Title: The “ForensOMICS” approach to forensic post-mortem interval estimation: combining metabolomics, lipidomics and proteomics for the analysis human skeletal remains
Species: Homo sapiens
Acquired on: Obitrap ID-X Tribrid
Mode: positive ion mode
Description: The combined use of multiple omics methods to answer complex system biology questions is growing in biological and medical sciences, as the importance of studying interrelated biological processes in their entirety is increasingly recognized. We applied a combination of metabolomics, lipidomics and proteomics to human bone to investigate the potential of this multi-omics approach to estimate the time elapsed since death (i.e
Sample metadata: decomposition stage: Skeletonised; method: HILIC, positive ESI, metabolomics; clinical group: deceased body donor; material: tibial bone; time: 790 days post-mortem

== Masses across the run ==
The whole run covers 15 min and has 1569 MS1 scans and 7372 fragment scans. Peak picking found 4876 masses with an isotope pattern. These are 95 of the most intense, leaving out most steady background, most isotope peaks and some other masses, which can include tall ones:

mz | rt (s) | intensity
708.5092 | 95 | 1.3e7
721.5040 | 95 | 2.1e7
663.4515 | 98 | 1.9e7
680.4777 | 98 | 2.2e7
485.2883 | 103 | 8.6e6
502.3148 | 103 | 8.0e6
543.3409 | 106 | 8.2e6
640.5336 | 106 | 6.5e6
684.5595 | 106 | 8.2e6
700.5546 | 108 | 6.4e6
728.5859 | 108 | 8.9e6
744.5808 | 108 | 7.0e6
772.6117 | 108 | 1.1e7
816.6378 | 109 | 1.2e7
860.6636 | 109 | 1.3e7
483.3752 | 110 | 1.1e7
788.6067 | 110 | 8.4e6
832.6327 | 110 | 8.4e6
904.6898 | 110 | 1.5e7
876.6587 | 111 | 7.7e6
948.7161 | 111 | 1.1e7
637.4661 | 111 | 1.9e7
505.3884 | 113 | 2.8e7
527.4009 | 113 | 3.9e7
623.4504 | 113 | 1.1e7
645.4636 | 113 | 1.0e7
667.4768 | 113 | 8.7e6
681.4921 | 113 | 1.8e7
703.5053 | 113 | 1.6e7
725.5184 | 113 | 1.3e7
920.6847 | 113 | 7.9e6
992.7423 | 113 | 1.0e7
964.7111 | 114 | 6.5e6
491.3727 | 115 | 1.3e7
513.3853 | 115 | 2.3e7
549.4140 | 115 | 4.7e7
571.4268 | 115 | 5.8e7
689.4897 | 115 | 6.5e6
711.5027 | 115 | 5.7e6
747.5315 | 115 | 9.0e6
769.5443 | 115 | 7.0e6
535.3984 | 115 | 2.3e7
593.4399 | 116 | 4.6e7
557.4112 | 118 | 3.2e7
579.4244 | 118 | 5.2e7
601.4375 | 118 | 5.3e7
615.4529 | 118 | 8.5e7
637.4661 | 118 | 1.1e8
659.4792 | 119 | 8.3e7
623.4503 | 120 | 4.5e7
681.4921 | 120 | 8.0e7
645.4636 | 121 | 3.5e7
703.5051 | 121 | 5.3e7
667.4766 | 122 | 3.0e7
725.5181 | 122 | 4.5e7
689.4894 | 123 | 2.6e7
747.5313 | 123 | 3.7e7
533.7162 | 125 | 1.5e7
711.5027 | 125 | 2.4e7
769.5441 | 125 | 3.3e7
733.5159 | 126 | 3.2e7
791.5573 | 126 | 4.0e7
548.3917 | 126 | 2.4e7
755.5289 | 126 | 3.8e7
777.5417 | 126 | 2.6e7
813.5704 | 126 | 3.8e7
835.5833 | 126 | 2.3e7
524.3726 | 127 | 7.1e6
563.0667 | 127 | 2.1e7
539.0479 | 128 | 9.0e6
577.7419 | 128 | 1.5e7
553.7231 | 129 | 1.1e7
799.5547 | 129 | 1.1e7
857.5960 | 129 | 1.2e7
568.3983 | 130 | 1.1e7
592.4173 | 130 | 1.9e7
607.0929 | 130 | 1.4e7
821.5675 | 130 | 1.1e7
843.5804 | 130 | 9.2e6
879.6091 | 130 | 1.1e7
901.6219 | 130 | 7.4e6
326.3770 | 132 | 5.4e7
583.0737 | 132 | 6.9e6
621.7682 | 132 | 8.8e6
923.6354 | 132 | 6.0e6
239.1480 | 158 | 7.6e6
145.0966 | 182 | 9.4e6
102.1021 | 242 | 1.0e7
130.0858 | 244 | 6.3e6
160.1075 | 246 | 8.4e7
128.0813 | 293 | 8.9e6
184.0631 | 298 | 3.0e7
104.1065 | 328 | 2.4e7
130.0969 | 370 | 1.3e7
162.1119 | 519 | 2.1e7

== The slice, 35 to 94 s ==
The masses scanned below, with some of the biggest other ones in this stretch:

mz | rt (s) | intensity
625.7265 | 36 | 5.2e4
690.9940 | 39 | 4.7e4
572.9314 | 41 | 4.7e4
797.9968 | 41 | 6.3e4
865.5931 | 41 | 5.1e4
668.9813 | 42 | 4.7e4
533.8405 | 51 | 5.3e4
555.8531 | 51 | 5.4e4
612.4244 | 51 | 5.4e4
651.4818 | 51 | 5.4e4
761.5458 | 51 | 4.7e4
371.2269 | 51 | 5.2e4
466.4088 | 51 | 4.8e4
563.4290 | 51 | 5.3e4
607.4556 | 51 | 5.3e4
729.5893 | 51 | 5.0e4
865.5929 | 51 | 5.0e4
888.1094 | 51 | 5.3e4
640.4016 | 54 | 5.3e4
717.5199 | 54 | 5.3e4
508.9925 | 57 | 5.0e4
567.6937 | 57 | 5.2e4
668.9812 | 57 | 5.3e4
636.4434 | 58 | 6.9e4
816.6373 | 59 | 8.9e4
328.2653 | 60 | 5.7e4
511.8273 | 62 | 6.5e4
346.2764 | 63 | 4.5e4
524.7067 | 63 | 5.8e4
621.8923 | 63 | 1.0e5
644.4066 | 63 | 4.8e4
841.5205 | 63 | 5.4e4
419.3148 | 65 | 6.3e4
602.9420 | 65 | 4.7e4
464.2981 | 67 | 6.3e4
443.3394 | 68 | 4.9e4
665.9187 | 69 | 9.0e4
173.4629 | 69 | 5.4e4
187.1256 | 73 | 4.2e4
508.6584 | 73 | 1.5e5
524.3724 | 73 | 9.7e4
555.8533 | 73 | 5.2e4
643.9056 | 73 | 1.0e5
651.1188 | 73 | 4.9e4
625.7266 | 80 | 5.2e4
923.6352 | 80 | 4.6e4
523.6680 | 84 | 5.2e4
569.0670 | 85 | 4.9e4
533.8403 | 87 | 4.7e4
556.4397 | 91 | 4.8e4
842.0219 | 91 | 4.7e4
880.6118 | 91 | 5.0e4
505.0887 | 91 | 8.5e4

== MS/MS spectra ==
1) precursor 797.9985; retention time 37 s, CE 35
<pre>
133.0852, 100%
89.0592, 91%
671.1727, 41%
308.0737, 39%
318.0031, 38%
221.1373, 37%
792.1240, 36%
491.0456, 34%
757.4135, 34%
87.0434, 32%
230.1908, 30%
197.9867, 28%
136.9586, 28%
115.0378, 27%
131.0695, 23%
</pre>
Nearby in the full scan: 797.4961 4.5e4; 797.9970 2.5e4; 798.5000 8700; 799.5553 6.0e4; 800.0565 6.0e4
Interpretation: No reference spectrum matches. Formula: undetermined. The spectrum may be mixed.

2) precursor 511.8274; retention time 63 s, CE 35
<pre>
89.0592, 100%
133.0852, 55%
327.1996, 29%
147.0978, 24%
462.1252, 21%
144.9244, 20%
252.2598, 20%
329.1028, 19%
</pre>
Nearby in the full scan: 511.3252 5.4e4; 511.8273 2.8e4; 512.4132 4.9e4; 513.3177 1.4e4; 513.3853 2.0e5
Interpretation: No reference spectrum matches. Formula: undetermined. The spectrum may be mixed.

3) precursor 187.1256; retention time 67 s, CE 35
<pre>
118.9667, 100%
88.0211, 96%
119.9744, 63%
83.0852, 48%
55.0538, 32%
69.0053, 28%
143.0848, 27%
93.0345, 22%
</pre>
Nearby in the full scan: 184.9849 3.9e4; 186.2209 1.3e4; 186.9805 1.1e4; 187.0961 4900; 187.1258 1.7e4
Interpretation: The ion is C9H19N2S+. Much of the strong signal is not assigned to this ion.

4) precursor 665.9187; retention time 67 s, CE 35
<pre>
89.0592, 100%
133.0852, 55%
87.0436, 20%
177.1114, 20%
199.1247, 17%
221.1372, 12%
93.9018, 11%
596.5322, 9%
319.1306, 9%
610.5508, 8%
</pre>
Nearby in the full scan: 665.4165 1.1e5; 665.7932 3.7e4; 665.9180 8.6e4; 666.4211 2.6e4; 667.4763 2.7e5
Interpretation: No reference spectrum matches. Formula: undetermined. The spectrum may be mixed.

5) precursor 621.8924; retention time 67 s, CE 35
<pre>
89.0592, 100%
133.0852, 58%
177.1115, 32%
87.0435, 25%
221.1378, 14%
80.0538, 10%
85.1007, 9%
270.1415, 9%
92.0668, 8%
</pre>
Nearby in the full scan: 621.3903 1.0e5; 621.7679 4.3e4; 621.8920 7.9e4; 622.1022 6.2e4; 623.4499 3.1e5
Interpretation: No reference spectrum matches. Formula: undetermined. The spectrum may be mixed.

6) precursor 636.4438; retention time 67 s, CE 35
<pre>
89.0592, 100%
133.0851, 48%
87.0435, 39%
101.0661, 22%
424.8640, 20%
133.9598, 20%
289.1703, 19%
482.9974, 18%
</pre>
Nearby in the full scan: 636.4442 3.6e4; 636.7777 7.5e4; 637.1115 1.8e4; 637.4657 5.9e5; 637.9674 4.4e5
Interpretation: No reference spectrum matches. Tentative formulas, best first: C36H62NO8+ 0.30. The spectrum may be mixed.

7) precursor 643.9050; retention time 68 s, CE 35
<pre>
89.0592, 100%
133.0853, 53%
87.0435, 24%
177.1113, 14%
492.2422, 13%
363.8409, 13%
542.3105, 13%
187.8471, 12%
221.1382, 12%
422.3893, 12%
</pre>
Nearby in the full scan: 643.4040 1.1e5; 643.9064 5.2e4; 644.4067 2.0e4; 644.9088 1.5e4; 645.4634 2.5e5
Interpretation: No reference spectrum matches. Formula: undetermined. The spectrum may be mixed.

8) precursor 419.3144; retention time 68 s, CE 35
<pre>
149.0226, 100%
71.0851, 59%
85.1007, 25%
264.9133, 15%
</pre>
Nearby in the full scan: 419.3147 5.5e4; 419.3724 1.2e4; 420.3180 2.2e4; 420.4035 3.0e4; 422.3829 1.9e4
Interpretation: Likely formula C26H42O4 ([M+H]+, ion C26H43O4+). Estimated probability 0.83. Likely class: Benzene and substituted derivatives.
Possible structures for C26H42O4 [M+H]+ (probability): Maxacalcitol, C=C1C(=CC=C2CCCC3(C)C2CCC3C(C)OCCC(C)(C)O)CC(O)CC1O (0.42) | Diisononyl phthalate, CC(C)CCCCCCOC(=O)c1ccccc1C(=O)OCCCCCCC(C)C (0.06) | not listed (0.52)
Annotated peaks: 71.0851 C5H11+ | 85.1007 C6H13+ | 149.0226 C8H5O3+

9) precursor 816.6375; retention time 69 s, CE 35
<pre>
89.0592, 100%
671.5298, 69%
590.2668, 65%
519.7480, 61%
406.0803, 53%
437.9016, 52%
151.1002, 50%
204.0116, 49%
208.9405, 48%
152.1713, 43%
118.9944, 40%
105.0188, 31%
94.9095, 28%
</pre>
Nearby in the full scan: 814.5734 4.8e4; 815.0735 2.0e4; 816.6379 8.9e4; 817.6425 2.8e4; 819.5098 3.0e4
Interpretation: Tentative composition C42H90NO13+. This scan alone may not settle the call.

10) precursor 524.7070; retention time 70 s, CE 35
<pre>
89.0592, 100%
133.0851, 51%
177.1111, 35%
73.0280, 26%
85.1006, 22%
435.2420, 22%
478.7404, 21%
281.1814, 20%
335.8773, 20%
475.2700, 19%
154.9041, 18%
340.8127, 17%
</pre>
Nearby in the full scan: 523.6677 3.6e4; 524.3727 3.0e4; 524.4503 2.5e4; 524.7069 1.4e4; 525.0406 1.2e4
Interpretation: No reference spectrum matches. Formula: undetermined. The spectrum may be mixed.

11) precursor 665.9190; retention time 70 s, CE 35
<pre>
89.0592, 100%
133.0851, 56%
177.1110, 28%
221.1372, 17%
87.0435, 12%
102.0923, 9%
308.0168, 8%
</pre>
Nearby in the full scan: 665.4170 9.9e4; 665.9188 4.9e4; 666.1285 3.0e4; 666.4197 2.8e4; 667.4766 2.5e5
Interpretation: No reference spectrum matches. Formula: undetermined. The spectrum may be mixed.

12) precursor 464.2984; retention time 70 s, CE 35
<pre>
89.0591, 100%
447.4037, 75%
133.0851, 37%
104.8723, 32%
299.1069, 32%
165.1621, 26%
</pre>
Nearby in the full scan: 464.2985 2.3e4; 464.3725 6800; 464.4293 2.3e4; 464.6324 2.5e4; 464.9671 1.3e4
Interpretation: Tentative composition C26H42NO6+. This scan alone may not settle the call. Estimated probability 0.73. The spectrum may be mixed.
Annotated peaks: 165.1621 C12H21+

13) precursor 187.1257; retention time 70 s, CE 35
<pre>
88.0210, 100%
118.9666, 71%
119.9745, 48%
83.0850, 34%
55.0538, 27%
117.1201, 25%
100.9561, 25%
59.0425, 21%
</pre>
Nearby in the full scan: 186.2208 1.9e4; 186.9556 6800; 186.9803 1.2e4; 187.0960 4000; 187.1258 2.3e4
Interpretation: Tentatively 3-cyclohexyl-1,1-dimethylthiourea, CN(C)C(=S)NC1CCCCC1 or a related isomer (C9H18N2S, [M+H]+). Much of the strong signal is not assigned to this ion.

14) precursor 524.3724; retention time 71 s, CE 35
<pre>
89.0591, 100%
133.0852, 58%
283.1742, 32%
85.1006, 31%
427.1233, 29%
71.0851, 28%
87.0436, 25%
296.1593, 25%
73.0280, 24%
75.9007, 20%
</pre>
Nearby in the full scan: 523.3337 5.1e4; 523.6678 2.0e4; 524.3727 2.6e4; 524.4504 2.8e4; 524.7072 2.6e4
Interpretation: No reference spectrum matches. Formula: undetermined. The spectrum may be mixed.

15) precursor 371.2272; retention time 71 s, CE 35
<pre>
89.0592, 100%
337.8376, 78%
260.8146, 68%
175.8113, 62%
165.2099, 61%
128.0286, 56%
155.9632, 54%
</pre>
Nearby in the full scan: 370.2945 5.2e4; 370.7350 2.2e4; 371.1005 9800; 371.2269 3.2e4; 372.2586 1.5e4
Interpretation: The ion is C16H35O9+. This scan alone may not settle the call. Much of the strong signal is not assigned to this ion. The spectrum may be mixed.

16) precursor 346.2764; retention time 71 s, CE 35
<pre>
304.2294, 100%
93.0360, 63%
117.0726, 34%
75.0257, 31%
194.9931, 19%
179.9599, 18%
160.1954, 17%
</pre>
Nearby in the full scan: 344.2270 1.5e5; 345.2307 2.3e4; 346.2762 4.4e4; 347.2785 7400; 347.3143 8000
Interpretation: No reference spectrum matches. Tentative formulas, best first: C19H40NO2S+ 0.10. Mass differences fit C3H6 to 304.2294.

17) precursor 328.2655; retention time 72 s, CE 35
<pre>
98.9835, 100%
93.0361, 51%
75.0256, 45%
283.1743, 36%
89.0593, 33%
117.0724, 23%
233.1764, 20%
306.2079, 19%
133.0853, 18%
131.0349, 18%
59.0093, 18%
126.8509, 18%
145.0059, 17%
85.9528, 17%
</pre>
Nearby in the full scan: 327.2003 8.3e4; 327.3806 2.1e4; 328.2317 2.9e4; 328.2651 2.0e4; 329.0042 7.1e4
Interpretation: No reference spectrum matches. Formula: undetermined. The spectrum may be mixed.

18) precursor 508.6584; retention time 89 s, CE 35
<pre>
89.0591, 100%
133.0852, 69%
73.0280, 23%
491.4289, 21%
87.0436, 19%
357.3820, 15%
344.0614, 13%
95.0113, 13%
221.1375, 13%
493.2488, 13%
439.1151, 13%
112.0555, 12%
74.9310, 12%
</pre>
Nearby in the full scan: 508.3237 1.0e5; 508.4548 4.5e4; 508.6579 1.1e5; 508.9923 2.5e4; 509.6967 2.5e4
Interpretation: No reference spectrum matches. Formula: undetermined. The spectrum may be mixed.

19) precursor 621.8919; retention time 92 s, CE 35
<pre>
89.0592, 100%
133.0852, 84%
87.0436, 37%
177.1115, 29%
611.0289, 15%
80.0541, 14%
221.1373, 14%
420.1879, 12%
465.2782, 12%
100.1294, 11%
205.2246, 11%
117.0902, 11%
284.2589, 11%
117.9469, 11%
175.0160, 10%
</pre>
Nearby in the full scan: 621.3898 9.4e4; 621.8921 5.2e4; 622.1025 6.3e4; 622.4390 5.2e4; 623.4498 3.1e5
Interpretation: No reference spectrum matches. Formula: undetermined. The spectrum may be mixed.

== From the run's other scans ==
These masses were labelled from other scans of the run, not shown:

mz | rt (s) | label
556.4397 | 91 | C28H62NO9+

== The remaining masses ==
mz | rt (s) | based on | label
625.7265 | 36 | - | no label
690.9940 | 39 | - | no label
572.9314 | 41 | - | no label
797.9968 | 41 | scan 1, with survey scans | probably an isotope peak of 797.4953
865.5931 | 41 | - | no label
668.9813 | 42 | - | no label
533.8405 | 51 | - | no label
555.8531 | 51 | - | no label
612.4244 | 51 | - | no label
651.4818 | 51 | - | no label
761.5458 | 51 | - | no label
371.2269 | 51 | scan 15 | probably C16H35O9+ (the spectrum may be mixed)
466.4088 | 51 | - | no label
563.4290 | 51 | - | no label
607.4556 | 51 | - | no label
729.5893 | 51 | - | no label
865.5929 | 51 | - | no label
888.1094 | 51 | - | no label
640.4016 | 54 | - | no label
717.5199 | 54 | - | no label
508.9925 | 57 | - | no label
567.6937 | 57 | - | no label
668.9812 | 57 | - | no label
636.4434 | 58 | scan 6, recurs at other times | no label (perhaps background, or a peak's tail)
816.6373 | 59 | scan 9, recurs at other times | tentatively C42H90NO13+ (perhaps background, or a peak's tail)
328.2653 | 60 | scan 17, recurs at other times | no label (perhaps background, or a peak's tail)
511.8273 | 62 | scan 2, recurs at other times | no label (perhaps background, or a peak's tail)
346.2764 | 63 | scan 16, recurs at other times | no label (perhaps background, or a peak's tail)
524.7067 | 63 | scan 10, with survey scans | probably an isotope peak of 524.3723
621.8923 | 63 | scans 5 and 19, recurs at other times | no label (perhaps background, or a peak's tail)
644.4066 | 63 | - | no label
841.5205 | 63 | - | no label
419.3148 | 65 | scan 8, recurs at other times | probably C26H42O4 [M+H]+ (perhaps background, or a peak's tail)
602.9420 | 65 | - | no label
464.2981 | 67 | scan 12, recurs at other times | tentatively C26H42NO6+ (the spectrum may be mixed) (perhaps background, or a peak's tail)
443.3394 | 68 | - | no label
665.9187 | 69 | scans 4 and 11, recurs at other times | no label (perhaps background, or a peak's tail)
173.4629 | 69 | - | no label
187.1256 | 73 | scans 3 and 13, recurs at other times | tentatively 3-cyclohexyl-1,1-dimethylthiourea or an isomer, C9H18N2S [M+H]+ (the spectrum may be mixed) (perhaps background, or a peak's tail)
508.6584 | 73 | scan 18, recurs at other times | no label (perhaps background, or a peak's tail)
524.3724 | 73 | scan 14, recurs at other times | no label (perhaps background, or a peak's tail)
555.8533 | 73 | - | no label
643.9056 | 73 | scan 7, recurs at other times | no label (perhaps background, or a peak's tail)
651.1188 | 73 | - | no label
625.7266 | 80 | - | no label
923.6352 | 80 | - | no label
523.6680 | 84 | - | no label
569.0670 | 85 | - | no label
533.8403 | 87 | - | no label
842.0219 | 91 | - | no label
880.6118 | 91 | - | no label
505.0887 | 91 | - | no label